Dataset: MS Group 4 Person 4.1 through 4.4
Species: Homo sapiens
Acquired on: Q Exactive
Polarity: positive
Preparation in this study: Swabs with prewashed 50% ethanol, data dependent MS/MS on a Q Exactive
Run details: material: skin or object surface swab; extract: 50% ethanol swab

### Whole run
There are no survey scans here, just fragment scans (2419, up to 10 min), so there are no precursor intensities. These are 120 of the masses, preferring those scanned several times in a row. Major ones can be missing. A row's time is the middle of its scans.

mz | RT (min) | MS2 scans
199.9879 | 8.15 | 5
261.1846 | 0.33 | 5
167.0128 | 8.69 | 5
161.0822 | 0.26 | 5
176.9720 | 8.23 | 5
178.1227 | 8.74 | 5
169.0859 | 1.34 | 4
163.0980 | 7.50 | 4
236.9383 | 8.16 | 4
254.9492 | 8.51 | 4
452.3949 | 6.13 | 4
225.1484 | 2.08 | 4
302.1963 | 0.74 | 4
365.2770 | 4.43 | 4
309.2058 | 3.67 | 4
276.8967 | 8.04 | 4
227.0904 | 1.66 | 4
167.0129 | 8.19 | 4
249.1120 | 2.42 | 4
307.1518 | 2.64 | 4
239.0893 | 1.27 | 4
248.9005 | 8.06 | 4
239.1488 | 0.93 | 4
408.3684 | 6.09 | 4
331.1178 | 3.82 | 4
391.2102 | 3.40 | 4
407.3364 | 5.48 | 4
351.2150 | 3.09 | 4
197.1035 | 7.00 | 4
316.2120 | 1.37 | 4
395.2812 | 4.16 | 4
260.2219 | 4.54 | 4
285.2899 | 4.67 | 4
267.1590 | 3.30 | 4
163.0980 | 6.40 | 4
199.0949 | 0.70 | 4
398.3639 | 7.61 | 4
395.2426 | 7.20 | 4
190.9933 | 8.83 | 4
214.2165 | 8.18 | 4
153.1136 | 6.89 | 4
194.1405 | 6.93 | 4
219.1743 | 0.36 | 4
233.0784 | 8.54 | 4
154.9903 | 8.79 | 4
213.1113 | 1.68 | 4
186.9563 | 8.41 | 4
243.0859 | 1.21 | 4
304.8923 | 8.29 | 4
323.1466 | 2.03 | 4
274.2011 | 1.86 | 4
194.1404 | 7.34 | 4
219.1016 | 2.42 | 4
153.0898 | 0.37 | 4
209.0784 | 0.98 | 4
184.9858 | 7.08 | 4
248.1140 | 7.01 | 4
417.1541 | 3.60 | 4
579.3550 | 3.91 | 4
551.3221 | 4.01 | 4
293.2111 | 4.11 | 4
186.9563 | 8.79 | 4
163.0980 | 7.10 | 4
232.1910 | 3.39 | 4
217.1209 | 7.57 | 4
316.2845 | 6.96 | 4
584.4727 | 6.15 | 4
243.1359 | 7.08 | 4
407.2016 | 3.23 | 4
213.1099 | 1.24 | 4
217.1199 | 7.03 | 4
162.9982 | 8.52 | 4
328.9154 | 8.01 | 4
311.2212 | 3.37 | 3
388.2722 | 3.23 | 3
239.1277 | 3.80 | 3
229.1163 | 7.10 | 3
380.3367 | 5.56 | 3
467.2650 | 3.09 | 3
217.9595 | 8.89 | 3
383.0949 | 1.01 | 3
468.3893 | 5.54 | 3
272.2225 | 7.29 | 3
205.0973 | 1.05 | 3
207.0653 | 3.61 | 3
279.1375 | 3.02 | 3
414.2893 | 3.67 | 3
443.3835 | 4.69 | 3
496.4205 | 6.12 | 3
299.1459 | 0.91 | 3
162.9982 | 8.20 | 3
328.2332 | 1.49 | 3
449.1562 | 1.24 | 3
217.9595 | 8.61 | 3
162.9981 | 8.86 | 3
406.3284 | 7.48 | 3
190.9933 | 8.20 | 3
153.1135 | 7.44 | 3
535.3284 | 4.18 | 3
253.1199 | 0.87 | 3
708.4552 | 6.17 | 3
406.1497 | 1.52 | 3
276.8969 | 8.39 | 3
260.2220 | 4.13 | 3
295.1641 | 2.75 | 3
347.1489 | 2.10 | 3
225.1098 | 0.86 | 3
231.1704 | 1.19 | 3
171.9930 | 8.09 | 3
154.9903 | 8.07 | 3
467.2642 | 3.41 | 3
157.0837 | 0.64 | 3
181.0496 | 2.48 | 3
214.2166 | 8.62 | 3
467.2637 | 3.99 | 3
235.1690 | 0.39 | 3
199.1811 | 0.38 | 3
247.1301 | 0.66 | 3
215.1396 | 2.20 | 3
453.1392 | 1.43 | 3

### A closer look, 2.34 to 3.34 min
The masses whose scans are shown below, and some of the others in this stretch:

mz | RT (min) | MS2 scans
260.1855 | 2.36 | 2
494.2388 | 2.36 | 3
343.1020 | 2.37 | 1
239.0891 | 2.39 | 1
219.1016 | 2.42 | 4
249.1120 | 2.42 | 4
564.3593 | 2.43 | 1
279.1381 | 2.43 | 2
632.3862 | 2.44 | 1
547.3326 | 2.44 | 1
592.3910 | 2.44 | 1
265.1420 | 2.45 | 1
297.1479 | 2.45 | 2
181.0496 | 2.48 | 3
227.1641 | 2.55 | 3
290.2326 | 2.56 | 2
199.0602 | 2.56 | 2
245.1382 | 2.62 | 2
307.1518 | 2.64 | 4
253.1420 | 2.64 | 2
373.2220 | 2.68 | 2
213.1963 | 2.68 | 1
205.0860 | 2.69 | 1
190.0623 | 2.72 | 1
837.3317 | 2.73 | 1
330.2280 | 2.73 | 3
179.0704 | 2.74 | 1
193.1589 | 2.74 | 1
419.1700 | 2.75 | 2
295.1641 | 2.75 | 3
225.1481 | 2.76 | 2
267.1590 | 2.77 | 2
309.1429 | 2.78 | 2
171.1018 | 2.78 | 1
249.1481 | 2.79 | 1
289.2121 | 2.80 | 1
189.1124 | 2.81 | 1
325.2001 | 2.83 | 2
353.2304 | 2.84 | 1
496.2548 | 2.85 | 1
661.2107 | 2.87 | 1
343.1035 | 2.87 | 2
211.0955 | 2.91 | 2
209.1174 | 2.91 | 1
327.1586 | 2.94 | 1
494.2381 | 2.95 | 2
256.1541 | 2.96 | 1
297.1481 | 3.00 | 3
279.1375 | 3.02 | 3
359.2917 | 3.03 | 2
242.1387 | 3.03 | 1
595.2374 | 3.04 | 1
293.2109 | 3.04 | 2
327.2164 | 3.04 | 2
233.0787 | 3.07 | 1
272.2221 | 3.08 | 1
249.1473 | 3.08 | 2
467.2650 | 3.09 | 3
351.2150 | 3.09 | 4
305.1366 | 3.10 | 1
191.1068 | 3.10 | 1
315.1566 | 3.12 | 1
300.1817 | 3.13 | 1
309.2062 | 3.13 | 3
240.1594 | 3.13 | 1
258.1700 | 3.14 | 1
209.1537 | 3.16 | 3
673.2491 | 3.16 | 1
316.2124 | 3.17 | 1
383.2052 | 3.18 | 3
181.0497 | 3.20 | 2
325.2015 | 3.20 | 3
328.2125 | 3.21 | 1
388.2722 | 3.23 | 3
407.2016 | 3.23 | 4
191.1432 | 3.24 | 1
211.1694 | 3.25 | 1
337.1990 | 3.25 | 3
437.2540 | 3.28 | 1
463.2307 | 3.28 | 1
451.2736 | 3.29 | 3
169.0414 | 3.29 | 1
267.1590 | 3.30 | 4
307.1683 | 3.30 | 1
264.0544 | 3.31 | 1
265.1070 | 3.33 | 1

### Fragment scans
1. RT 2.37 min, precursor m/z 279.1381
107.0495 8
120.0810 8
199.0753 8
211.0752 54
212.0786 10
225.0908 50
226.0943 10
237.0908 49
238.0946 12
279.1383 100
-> Losses from the precursor: C3H6 to 237.0908, C5H8 to 211.0752. Low-mass fragments fit 120.0810 C8H10N+, 107.0495 C7H7O+. Candidate ion formulas, none certain: C11H23N2O4S+ 0.13.

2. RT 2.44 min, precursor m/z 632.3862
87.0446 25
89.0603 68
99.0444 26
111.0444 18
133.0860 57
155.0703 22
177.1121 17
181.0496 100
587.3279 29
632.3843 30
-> Tentatively HO-PEG13-OH, OCCOCCOCCOCCOCCOCCOCCOCCOCCOCCOCCOCCOCCO (C26H54O14, [M+CH3CN+H]+). This ion alone may not settle the call.
Annotated peaks: m/z 87.0446 C4H7O2+ | m/z 89.0603 C4H9O2+ | m/z 99.0444 C5H7O2+ | m/z 111.0444 C6H7O2+ | m/z 133.0860 C6H13O3+ | m/z 155.0703 C8H11O3+ | m/z 177.1121 C8H17O4+ | m/z 181.0496 C9H9O4+ | m/z 587.3279 C26H51O14+ (C2H7N lost) | m/z 632.3843 precursor

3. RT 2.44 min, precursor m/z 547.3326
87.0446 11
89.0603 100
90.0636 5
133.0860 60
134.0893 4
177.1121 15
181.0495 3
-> [M+H]+ of C24H50O13, probably dodecaethylene glycol, OCCOCCOCCOCCOCCOCCOCCOCCOCCOCCOCCOCCO. Class: Organooxygen compounds.
Annotated peaks: m/z 87.0446 C4H7O2+ | m/z 89.0603 C4H9O2+ | m/z 133.0860 C6H13O3+ | m/z 177.1121 C8H17O4+
Structure candidates for C24H50O13 [M+H]+, most likely first: dodecaethylene glycol, OCCOCCOCCOCCOCCOCCOCCOCCOCCOCCOCCOCCO, p=84% | something else, p=16%

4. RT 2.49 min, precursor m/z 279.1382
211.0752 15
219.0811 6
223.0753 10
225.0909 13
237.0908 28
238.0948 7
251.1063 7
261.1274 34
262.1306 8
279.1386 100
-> Composition C19H19O2+; not identified further.
Annotated peaks: m/z 211.0752 C14H11O2+ (C5H8 lost) | m/z 219.0811 C16H11O+ (C3H8O lost) | m/z 223.0753 C15H11O2+ (C4H8 lost) | m/z 225.0909 C15H13O2+ (C4H6 lost) | m/z 237.0908 C16H13O2+ (C3H6 lost) | m/z 251.1063 C17H15O2+ (C2H4 lost) | m/z 261.1274 C19H17O+ (H2O lost) | m/z 279.1386 precursor

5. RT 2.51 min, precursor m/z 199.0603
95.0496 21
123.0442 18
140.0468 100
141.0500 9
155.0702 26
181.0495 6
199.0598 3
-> Neutral formula C9H10O5 ([M+H]+); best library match Syringic acid, SMILES COc1cc(C(=O)O)cc(OC)c1O.
Annotated peaks: m/z 95.0496 C6H7O+ | m/z 123.0442 C7H7O2+ (C2H4O3 lost) | m/z 140.0468 C7H8O3+• | m/z 155.0702 C8H11O3+ (CO2 lost) | m/z 181.0495 C9H9O4+ (H2O lost) | m/z 199.0598 precursor

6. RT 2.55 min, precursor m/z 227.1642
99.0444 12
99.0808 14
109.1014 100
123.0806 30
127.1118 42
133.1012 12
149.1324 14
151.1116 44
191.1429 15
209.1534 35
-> Composition C13H23O3+; not identified further.
Annotated peaks: m/z 99.0444 C5H7O2+ | m/z 99.0808 C6H11O+ | m/z 109.1014 C8H13+ | m/z 123.0806 C8H11O+ | m/z 127.1118 C8H15O+ | m/z 133.1012 C10H13+ | m/z 149.1324 C11H17+ (C2H6O3 lost) | m/z 151.1116 C10H15O+ (C3H8O2 lost) | m/z 191.1429 C13H19O+ (2 H2O lost) | m/z 209.1534 C13H21O2+ (H2O lost)

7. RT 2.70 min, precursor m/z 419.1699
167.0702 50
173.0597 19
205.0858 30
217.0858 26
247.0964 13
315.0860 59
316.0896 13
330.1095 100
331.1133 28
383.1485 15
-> Likely syringaresinol, COc1cc(C2OCC3C(c4cc(OC)c(O)c(OC)c4)OCC23)cc(OC)c1O or a close isomer (C22H26O8, [M+H]+).
Annotated peaks: m/z 167.0702 C9H11O3+ | m/z 173.0597 C11H9O2+ | m/z 205.0858 C12H13O3+ | m/z 217.0858 C13H13O3+ | m/z 247.0964 C14H15O4+ | m/z 315.0860 C17H15O6+ | m/z 330.1095 C18H18O6+• | m/z 383.1485 C22H23O6+ (2 H2O lost)
Structure candidates for C22H26O8 [M+H]+, most likely first: syringaresinol, COc1cc(C2OCC3C(c4cc(OC)c(O)c(OC)c4)OCC23)cc(OC)c1O, p=41% | something else, p=59%

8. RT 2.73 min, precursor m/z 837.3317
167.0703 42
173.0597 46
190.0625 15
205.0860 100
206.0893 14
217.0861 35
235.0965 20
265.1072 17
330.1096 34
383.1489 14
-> Elutes with scan 7, and the two masses fit one molecule, C22H26O8, as [M+H]+ there and [2M+H]+ here. That would make the ion C44H53O16+.
Annotated peaks: m/z 167.0703 C9H11O3+ | m/z 173.0597 C11H9O2+ | m/z 190.0625 C11H10O3+• | m/z 205.0860 C12H13O3+ | m/z 217.0861 C13H13O3+ | m/z 235.0965 C13H15O4+ | m/z 265.1072 C14H17O5+ | m/z 330.1096 C18H18O6+• | m/z 383.1489 C22H23O6+

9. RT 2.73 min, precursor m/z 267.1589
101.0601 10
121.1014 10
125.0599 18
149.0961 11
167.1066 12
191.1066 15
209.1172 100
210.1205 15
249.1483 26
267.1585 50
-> Composition C15H23O4+; not identified further.
Annotated peaks: m/z 101.0601 C5H9O2+ | m/z 121.1014 C9H13+ | m/z 125.0599 C7H9O2+ | m/z 149.0961 C10H13O+ | m/z 167.1066 C10H15O2+ | m/z 191.1066 C12H15O2+ (C3H8O2 lost) | m/z 209.1172 C12H17O3+ (C3H6O lost) | m/z 249.1483 C15H21O3+ (H2O lost) | m/z 267.1585 precursor

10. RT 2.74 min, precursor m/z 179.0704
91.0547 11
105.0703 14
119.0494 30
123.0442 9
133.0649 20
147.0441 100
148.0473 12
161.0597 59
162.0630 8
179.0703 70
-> Neutral formula C10H10O3 ([M+H]+); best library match Coniferyl aldehyde, SMILES COc1cc(C=CC=O)ccc1O.
Annotated peaks: m/z 91.0547 C7H7+ benzyl/tropylium | m/z 105.0703 C8H9+ (C2H2O3 lost) | m/z 119.0494 C8H7O+ (C2H4O2 lost) | m/z 123.0442 C7H7O2+ (C3H4O lost) | m/z 133.0649 C9H9O+ (CH2O2 lost) | m/z 147.0441 C9H7O2+ coumaroyl acylium | m/z 161.0597 C10H9O2+ (H2O lost) | m/z 179.0703 precursor

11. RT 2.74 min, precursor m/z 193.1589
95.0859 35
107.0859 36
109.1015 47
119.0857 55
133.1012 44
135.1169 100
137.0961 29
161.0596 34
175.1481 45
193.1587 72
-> Composition C13H21O+; not identified further.
Annotated peaks: m/z 95.0859 C7H11+ (C6H10O lost) | m/z 107.0859 C8H11+ (C5H10O lost) | m/z 109.1015 C8H13+ (C5H8O lost) | m/z 119.0857 C9H11+ (C4H10O lost) | m/z 133.1012 C10H13+ (C3H8O lost) | m/z 135.1169 C10H15+ (C3H6O lost) | m/z 137.0961 C9H13O+ (C4H8 lost) | m/z 175.1481 C13H19+ (H2O lost) | m/z 193.1587 precursor

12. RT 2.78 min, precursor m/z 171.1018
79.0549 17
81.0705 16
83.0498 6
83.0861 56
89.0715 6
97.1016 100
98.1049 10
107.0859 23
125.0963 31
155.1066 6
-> Composition C9H15O3+; not identified further.
Annotated peaks: m/z 79.0549 C6H7+ (C3H8O3 lost) | m/z 81.0705 C6H9+ (C3H6O3 lost) | m/z 83.0498 C5H7O+ (C4H8O2 lost) | m/z 83.0861 C6H11+ (C3H4O3 lost) | m/z 97.1016 C7H13+ (C2H2O3 lost) | m/z 107.0859 C8H11+ (CH2O2 + H2O lost) | m/z 125.0963 C8H13O+ (CH2O2 lost)

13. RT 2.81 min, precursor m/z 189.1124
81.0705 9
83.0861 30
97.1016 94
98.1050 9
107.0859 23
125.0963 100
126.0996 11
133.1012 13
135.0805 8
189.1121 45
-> Ion C9H17O4+, likely [M+H]+ of C9H16O4; structure open. Class: Fatty Acyls.
Annotated peaks: m/z 81.0705 C6H9+ | m/z 83.0861 C6H11+ | m/z 97.1016 C7H13+ (C2H4O4 lost) | m/z 107.0859 C8H11+ | m/z 125.0963 C8H13O+ (CH2O2 + H2O lost) | m/z 135.0805 C9H11O+ (3 H2O lost) | m/z 189.1121 precursor
Structure candidates for C9H16O4 [M+H]+, most likely first: Azelaic acid, O=C(O)CCCCCCCC(=O)O, p=50% | 3-ethylheptanedioic acid, CCC(CCCC(=O)O)CC(=O)O, p=3% | 3,4-dimethylheptanedioic acid, CC(CCC(=O)O)C(C)CC(=O)O, p=3% | something else, p=44%

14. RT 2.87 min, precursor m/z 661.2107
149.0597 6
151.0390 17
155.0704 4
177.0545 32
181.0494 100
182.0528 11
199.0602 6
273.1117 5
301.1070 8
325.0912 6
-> Composition C32H37O15+; not identified further.
Annotated peaks: m/z 149.0597 C9H9O2+ | m/z 151.0390 C8H7O3+ | m/z 155.0704 C8H11O3+ | m/z 177.0545 C10H9O3+ | m/z 181.0494 C9H9O4+ | m/z 199.0602 C9H11O5+ | m/z 273.1117 C16H17O4+ | m/z 301.1070 C17H17O5+ | m/z 325.0912 C15H17O8+

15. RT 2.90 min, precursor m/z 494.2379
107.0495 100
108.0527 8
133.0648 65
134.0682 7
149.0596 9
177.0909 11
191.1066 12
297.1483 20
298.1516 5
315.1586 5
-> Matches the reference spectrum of 1,7-bis(4-hydroxyphenyl)-5-[(2R,3R,4S,5S,6R)-3,4,5-trihydroxy-6-(hydroxymethyl)oxan-2-yl]oxyheptan-3-one. Formula C25H32O9, ion [M+NH4]+, structure O=C(CCc1ccc(O)cc1)CC(CCc1ccc(O)cc1)OC1OC(CO)C(O)C(O)C1O. A positional isomer or stereoisomer could give the same spectrum.
Annotated peaks: m/z 107.0495 C7H7O+ | m/z 133.0648 C9H9O+ | m/z 149.0596 C9H9O2+ | m/z 177.0909 C11H13O2+ | m/z 191.1066 C12H15O2+ | m/z 297.1483 C19H21O3+ | m/z 315.1586 C19H23O4+

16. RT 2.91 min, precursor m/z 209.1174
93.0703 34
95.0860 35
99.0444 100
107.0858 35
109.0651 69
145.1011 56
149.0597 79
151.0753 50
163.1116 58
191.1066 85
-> Composition C12H17O3+; not identified further.
Annotated peaks: m/z 93.0703 C7H9+ | m/z 95.0860 C7H11+ | m/z 99.0444 C5H7O2+ | m/z 107.0858 C8H11+ | m/z 109.0651 C7H9O+ | m/z 145.1011 C11H13+ (CH2O2 + H2O lost) | m/z 149.0597 C9H9O2+ (C3H8O lost) | m/z 151.0753 C9H11O2+ (C3H6O lost) | m/z 163.1116 C11H15O+ (CH2O2 lost) | m/z 191.1066 C12H15O2+ (H2O lost)

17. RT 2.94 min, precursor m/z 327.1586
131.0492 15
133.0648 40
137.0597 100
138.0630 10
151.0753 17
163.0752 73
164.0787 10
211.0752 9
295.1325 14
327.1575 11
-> Composition C20H23O4+; not identified further.
Annotated peaks: m/z 131.0492 C9H7O+ | m/z 133.0648 C9H9O+ | m/z 137.0597 C8H9O2+ | m/z 151.0753 C9H11O2+ | m/z 163.0752 C10H11O2+ | m/z 211.0752 C14H11O2+ | m/z 295.1325 C19H19O3+ (CH4O lost) | m/z 327.1575 precursor

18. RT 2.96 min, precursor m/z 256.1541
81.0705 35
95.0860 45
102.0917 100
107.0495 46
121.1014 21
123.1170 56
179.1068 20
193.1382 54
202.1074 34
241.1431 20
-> Composition C13H22NO4+; not identified further.
Annotated peaks: m/z 81.0705 C6H9+ | m/z 95.0860 C7H11+ | m/z 107.0495 C7H7O+ | m/z 121.1014 C9H13+ | m/z 123.1170 C9H15+ | m/z 179.1068 C11H15O2+ (C2H7NO2 lost) | m/z 202.1074 C9H16NO4+ (C4H6 lost)

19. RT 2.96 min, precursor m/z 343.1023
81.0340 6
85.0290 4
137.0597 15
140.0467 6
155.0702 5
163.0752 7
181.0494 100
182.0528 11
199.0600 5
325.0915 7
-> Composition C15H19O9+; not identified further.
Annotated peaks: m/z 81.0340 C5H5O+ | m/z 137.0597 C8H9O2+ | m/z 155.0702 C8H11O3+ | m/z 163.0752 C10H11O2+ | m/z 181.0494 C9H9O4+ | m/z 199.0600 C9H11O5+ | m/z 325.0915 C15H17O8+ (H2O lost)

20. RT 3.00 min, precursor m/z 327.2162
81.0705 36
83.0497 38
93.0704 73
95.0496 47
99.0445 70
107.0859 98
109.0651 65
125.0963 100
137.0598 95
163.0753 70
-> Ion C18H31O5+, likely [M+H]+ of C18H30O5; structure open.
Annotated peaks: m/z 81.0705 C6H9+ | m/z 83.0497 C5H7O+ | m/z 93.0704 C7H9+ | m/z 95.0496 C6H7O+ | m/z 99.0445 C5H7O2+ | m/z 107.0859 C8H11+ | m/z 109.0651 C7H9O+ | m/z 125.0963 C8H13O+ | m/z 137.0598 C8H9O2+ | m/z 163.0753 C10H11O2+

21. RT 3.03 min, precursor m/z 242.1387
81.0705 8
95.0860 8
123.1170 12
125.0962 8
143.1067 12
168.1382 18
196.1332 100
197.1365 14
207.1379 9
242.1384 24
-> Ion C12H20NO4+, likely [M+H]+ of C12H19NO4; structure open.
Annotated peaks: m/z 81.0705 C6H9+ | m/z 95.0860 C7H11+ | m/z 123.1170 C9H15+ | m/z 125.0962 C8H13O+ | m/z 143.1067 C8H15O2+ (C4H5NO2 lost) | m/z 168.1382 C10H18NO+ (C2H2O3 lost) | m/z 196.1332 C11H18NO2+ (CH2O2 lost) | m/z 242.1384 precursor
Structure candidates for C12H19NO4 [M+H]+, most likely first: CCC(C)(C)C(=O)C(=O)N1CCCC1C(=O)O, p=7% | CCCCCCC(=O)N1C(=O)CCC1C(=O)O (in silico), p=4% | something else, p=89%

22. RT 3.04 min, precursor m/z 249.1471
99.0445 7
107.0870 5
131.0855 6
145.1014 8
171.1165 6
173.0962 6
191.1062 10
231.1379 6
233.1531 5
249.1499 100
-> Formula only (level 4): ion C15H21O3+; adduct uncertain.
Annotated peaks: m/z 99.0445 C5H7O2+ | m/z 131.0855 C10H11+ | m/z 145.1014 C11H13+ | m/z 171.1165 C13H15+ (C2H6O3 lost) | m/z 173.0962 C12H13O+ (C3H8O2 lost) | m/z 191.1062 C12H15O2+ (C3H6O lost) | m/z 231.1379 C15H19O2+ (H2O lost) | m/z 249.1499 precursor

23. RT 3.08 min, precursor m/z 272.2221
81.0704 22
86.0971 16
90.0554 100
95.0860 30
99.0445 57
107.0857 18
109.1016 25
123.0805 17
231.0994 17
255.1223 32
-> Composition C15H30NO3+; not identified further.
Annotated peaks: m/z 81.0704 C6H9+ | m/z 86.0971 C5H12N+ | m/z 90.0554 C3H8NO2+ | m/z 95.0860 C7H11+ | m/z 99.0445 C5H7O2+ | m/z 107.0857 C8H11+ | m/z 109.1016 C8H13+ | m/z 123.0805 C8H11O+

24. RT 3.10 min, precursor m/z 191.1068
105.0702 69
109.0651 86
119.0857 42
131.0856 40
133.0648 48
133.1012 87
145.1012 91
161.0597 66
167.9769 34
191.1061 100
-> Composition C12H15O2+; not identified further.
Annotated peaks: m/z 105.0702 C8H9+ (C4H6O2 lost) | m/z 109.0651 C7H9O+ (C5H6O lost) | m/z 119.0857 C9H11+ (C3H4O2 lost) | m/z 131.0856 C10H11+ (C2H4O2 lost) | m/z 133.0648 C9H9O+ (C3H6O lost) | m/z 133.1012 C10H13+ (C2H2O2 lost) | m/z 145.1012 C11H13+ (CH2O2 lost) | m/z 161.0597 C10H9O2+ (C2H6 lost) | m/z 191.1061 precursor

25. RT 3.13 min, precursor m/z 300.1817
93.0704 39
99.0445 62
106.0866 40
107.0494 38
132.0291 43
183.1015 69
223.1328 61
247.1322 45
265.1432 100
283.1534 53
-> Composition C15H26NO5+; not identified further.
Annotated peaks: m/z 93.0704 C7H9+ | m/z 99.0445 C5H7O2+ | m/z 107.0494 C7H7O+ | m/z 183.1015 C10H15O3+ | m/z 223.1328 C13H19O3+ (C2H7NO2 lost) | m/z 247.1322 C15H19O3+ (2 H2O + NH3 lost) | m/z 265.1432 C15H21O4+ (H2O + NH3 lost) | m/z 283.1534 C15H23O5+ (NH3 lost)

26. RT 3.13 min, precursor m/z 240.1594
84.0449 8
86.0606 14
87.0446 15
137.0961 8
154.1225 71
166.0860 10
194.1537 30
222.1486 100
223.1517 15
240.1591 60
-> Composition C13H22NO3+; not identified further.
Annotated peaks: m/z 84.0449 C4H6NO+ | m/z 86.0606 C4H8NO+ | m/z 87.0446 C4H7O2+ | m/z 137.0961 C9H13O+ | m/z 154.1225 C9H16NO+ (C4H6O2 lost) | m/z 166.0860 C9H12NO2+ (C4H10O lost) | m/z 194.1537 C12H20NO+ (CH2O2 lost) | m/z 222.1486 C13H20NO2+ (H2O lost) | m/z 240.1591 precursor

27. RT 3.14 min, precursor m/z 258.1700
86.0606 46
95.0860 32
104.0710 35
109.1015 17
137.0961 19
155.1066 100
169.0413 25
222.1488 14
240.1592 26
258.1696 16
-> Ion C13H24NO4+, likely [M+H]+ of C13H23NO4; structure open.
Annotated peaks: m/z 86.0606 C4H8NO+ | m/z 95.0860 C7H11+ | m/z 104.0710 C4H10NO2+ | m/z 109.1015 C8H13+ | m/z 137.0961 C9H13O+ | m/z 155.1066 C9H15O2+ | m/z 222.1488 C13H20NO2+ (2 H2O lost) | m/z 240.1592 C13H22NO3+ (H2O lost) | m/z 258.1696 precursor

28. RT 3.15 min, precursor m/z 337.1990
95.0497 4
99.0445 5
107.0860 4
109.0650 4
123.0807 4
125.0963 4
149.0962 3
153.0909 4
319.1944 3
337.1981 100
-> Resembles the [M+H-H2O]+ spectrum of FA 18:3;O2 (m/z 293.2111); the precursor differs by +CO2. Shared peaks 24, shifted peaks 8. Ion formula C19H29O5+. The formula is firmer than the structure.
Annotated peaks: m/z 95.0497 C6H7O+ | m/z 99.0445 C5H7O2+ | m/z 107.0860 C8H11+ | m/z 109.0650 C7H9O+ | m/z 123.0807 C8H11O+ | m/z 125.0963 C8H13O+ | m/z 149.0962 C10H13O+ | m/z 153.0909 C9H13O2+ | m/z 337.1981 precursor

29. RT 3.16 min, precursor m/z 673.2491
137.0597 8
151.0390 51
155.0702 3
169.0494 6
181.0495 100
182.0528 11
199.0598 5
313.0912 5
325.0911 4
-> Composition C34H41O14+; not identified further.
Annotated peaks: m/z 137.0597 C8H9O2+ | m/z 151.0390 C8H7O3+ | m/z 169.0494 C8H9O4+ | m/z 181.0495 C9H9O4+ | m/z 199.0598 C9H11O5+ | m/z 313.0912 C14H17O8+

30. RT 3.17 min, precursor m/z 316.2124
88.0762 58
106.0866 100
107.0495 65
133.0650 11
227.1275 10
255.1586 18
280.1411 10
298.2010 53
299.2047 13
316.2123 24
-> Composition C16H30NO5+; not identified further.
Annotated peaks: m/z 88.0762 C4H10NO+ | m/z 106.0866 C4H12NO2+ | m/z 107.0495 C7H7O+ | m/z 133.0650 C9H9O+ | m/z 227.1275 C12H19O4+ (C4H11NO lost) | m/z 255.1586 C14H23O4+ (C2H7NO lost) | m/z 298.2010 C16H28NO4+ (H2O lost) | m/z 316.2123 precursor

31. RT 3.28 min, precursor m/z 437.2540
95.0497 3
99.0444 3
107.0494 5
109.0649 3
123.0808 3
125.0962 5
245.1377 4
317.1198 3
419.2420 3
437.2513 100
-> C24H37O7+ fits the precursor's mass; [M+H]+ of C24H36O7. Structure not assigned.
Annotated peaks: m/z 95.0497 C6H7O+ | m/z 99.0444 C5H7O2+ | m/z 107.0494 C7H7O+ | m/z 109.0649 C7H9O+ | m/z 123.0808 C8H11O+ | m/z 125.0962 C8H13O+ | m/z 245.1377 C12H21O5+ | m/z 419.2420 C24H35O6+ (H2O lost) | m/z 437.2513 precursor

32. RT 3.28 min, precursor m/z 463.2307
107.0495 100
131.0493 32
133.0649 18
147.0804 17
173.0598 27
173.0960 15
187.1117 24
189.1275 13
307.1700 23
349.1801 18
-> Formula C25H34O8, ion [M+H]+. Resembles 2-[1,7-bis(4-hydroxyphenyl)heptan-3-yloxy]-6-(hydroxymethyl)oxane-3,4,5-triol (OCC1OC(OC(CCCCc2ccc(O)cc2)CCc2ccc(O)cc2)C(O)C(O)C1O) but not peak for peak; possibly an isomer.
Annotated peaks: m/z 107.0495 C7H7O+ | m/z 131.0493 C9H7O+ | m/z 133.0649 C9H9O+ | m/z 147.0804 C10H11O+ | m/z 173.0598 C11H9O2+ | m/z 173.0960 C12H13O+ | m/z 187.1117 C13H15O+ | m/z 189.1275 C13H17O+ | m/z 349.1801 C23H25O3+

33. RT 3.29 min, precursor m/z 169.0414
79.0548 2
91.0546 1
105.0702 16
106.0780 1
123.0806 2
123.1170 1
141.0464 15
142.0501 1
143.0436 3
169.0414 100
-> Ion C9H10ClO+, likely [M+H]+ of C9H9ClO; structure open. Class: Benzene and substituted derivatives.
Annotated peaks: m/z 79.0548 C6H7+ (C3H3ClO lost) | m/z 91.0546 C7H7+ (C2H3ClO lost) | m/z 105.0702 C8H9+ (CHClO lost) | m/z 141.0464 C8H10Cl+ (CO lost) | m/z 169.0414 precursor

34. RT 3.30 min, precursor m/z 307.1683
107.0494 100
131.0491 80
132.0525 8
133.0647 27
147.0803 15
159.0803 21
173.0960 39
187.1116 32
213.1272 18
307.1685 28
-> Composition C21H23O2+; not identified further.
Annotated peaks: m/z 107.0494 C7H7O+ | m/z 131.0491 C9H7O+ | m/z 133.0647 C9H9O+ | m/z 147.0803 C10H11O+ | m/z 159.0803 C11H11O+ | m/z 173.0960 C12H13O+ | m/z 187.1116 C13H15O+ | m/z 213.1272 C15H17O+ (C6H6O lost) | m/z 307.1685 precursor

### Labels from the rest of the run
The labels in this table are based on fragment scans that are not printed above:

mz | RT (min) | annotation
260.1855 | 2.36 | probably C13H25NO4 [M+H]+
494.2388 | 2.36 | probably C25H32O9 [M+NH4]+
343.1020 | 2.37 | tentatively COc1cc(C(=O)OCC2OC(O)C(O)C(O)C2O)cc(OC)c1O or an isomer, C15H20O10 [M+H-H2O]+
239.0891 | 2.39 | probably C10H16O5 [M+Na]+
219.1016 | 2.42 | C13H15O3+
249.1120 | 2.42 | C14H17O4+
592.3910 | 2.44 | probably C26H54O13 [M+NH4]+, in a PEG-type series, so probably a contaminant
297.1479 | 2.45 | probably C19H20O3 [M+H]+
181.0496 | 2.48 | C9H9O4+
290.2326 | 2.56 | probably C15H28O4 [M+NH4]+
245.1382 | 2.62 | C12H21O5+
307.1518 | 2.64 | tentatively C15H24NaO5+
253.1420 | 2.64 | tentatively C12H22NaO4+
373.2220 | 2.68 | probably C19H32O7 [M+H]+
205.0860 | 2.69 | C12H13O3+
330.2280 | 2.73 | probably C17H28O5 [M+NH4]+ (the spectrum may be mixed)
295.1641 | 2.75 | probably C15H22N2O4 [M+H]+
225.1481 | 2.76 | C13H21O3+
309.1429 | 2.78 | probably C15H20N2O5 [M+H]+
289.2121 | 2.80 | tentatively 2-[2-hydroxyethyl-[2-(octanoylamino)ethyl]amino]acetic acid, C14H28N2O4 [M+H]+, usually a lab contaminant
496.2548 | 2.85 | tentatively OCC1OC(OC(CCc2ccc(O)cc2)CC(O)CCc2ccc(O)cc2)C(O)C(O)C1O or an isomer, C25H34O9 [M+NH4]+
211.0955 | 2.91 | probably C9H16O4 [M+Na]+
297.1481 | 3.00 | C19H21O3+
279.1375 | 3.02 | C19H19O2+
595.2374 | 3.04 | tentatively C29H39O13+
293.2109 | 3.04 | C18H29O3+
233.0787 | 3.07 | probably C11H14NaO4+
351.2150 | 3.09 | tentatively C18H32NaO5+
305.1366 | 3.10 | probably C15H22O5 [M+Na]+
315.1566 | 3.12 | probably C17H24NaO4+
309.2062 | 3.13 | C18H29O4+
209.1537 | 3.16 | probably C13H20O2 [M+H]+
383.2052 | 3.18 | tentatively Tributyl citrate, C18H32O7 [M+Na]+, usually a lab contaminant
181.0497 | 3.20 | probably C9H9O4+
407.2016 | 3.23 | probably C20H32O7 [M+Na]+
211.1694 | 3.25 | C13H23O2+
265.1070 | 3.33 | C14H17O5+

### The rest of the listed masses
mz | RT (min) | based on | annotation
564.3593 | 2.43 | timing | probably [M+NH4]+ of the molecule that gives 547.3326 (likely dodecaethylene glycol), usually a lab contaminant
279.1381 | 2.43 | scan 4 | C19H19O2+
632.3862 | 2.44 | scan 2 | tentatively HO-PEG13-OH, C26H54O14 [M+CH3CN+H]+, usually a lab contaminant
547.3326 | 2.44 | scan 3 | likely dodecaethylene glycol, C24H50O13 [M+H]+, usually a lab contaminant
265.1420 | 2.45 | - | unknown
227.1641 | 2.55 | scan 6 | C13H23O3+
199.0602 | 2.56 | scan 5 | putatively Syringic acid, C9H10O5 [M+H]+
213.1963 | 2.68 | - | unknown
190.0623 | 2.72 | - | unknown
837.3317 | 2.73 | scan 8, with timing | probably [2M+H]+ of the molecule that gives 419.1700 (likely syringaresinol or an isomer)
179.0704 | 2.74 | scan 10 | putatively Coniferyl aldehyde, C10H10O3 [M+H]+
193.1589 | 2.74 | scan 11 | C13H21O+
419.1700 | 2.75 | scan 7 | likely syringaresinol or an isomer, C22H26O8 [M+H]+
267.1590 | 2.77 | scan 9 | C15H23O4+
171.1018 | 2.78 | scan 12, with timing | probably [M+H-H2O]+ of the molecule that gives 189.1124 (C9H16O4)
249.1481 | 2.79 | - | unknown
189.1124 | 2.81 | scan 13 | probably C9H16O4 [M+H]+
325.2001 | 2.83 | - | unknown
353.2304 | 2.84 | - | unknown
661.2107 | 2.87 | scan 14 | C32H37O15+
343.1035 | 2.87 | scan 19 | C15H19O9+
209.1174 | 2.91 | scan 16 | C12H17O3+
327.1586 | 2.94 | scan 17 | C20H23O4+
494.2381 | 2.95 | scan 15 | putatively 1,7-bis(4-hydroxyphenyl)-5-[(2R,3R,4S,5S,6R)-3,4,5-trihydroxy-6-(hydroxymethyl)oxan-2-yl]oxyheptan-3-one or an isomer, C25H32O9 [M+NH4]+
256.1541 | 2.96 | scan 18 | C13H22NO4+
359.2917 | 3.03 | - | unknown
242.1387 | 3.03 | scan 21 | probably C12H19NO4 [M+H]+
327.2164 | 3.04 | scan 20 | probably C18H30O5 [M+H]+
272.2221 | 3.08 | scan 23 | C15H30NO3+
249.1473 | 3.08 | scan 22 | C15H21O3+
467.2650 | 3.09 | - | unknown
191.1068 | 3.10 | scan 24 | C12H15O2+
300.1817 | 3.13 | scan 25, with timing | probably [M+NH4]+ of the molecule that gives 305.1366 (C15H22O5)
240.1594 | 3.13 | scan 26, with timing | probably [M+H-H2O]+ of the molecule that gives 258.1700 (C13H23NO4)
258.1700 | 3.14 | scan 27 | probably C13H23NO4 [M+H]+
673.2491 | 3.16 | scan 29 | C34H41O14+
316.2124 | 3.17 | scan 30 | C16H30NO5+
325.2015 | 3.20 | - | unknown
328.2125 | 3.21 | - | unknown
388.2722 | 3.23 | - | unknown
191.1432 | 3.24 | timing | probably [M+H-H2O]+ of the molecule that gives 209.1537 (C13H20O2)
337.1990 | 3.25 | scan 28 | C19H29O5+
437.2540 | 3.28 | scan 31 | probably C24H36O7 [M+H]+
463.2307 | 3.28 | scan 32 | tentatively 2-[1,7-bis(4-hydroxyphenyl)heptan-3-yloxy]-6-(hydroxymethyl)oxane-3,4,5-triol or an isomer, C25H34O8 [M+H]+
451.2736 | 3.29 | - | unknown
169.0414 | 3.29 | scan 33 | probably C9H9ClO [M+H]+
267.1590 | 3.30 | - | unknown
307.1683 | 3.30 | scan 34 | C21H23O2+
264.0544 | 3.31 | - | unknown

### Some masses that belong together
- At 2.44 min, 2 masses probably come from one molecule, likely dodecaethylene glycol (C24H50O13), usually a lab contaminant: 547.3326 [M+H]+ and 564.3593 [M+NH4]+.
- At 2.75 min, 2 masses probably come from one molecule, likely syringaresinol or an isomer (C22H26O8): 419.1700 [M+H]+ and 837.3317 [2M+H]+.
- At 2.81 min, 2 masses probably come from one molecule, C9H16O4: 189.1124 [M+H]+ and 171.1018 [M+H-H2O]+.
- At 3.10 min, 2 masses probably come from one molecule, C15H22O5: 305.1366 [M+Na]+ and 300.1817 [M+NH4]+.
- At 3.14 min, 2 masses probably come from one molecule, C13H23NO4: 258.1700 [M+H]+ and 240.1594 [M+H-H2O]+.
- At 3.16 min, 2 masses probably come from one molecule, C13H20O2: 209.1537 [M+H]+ and 191.1432 [M+H-H2O]+.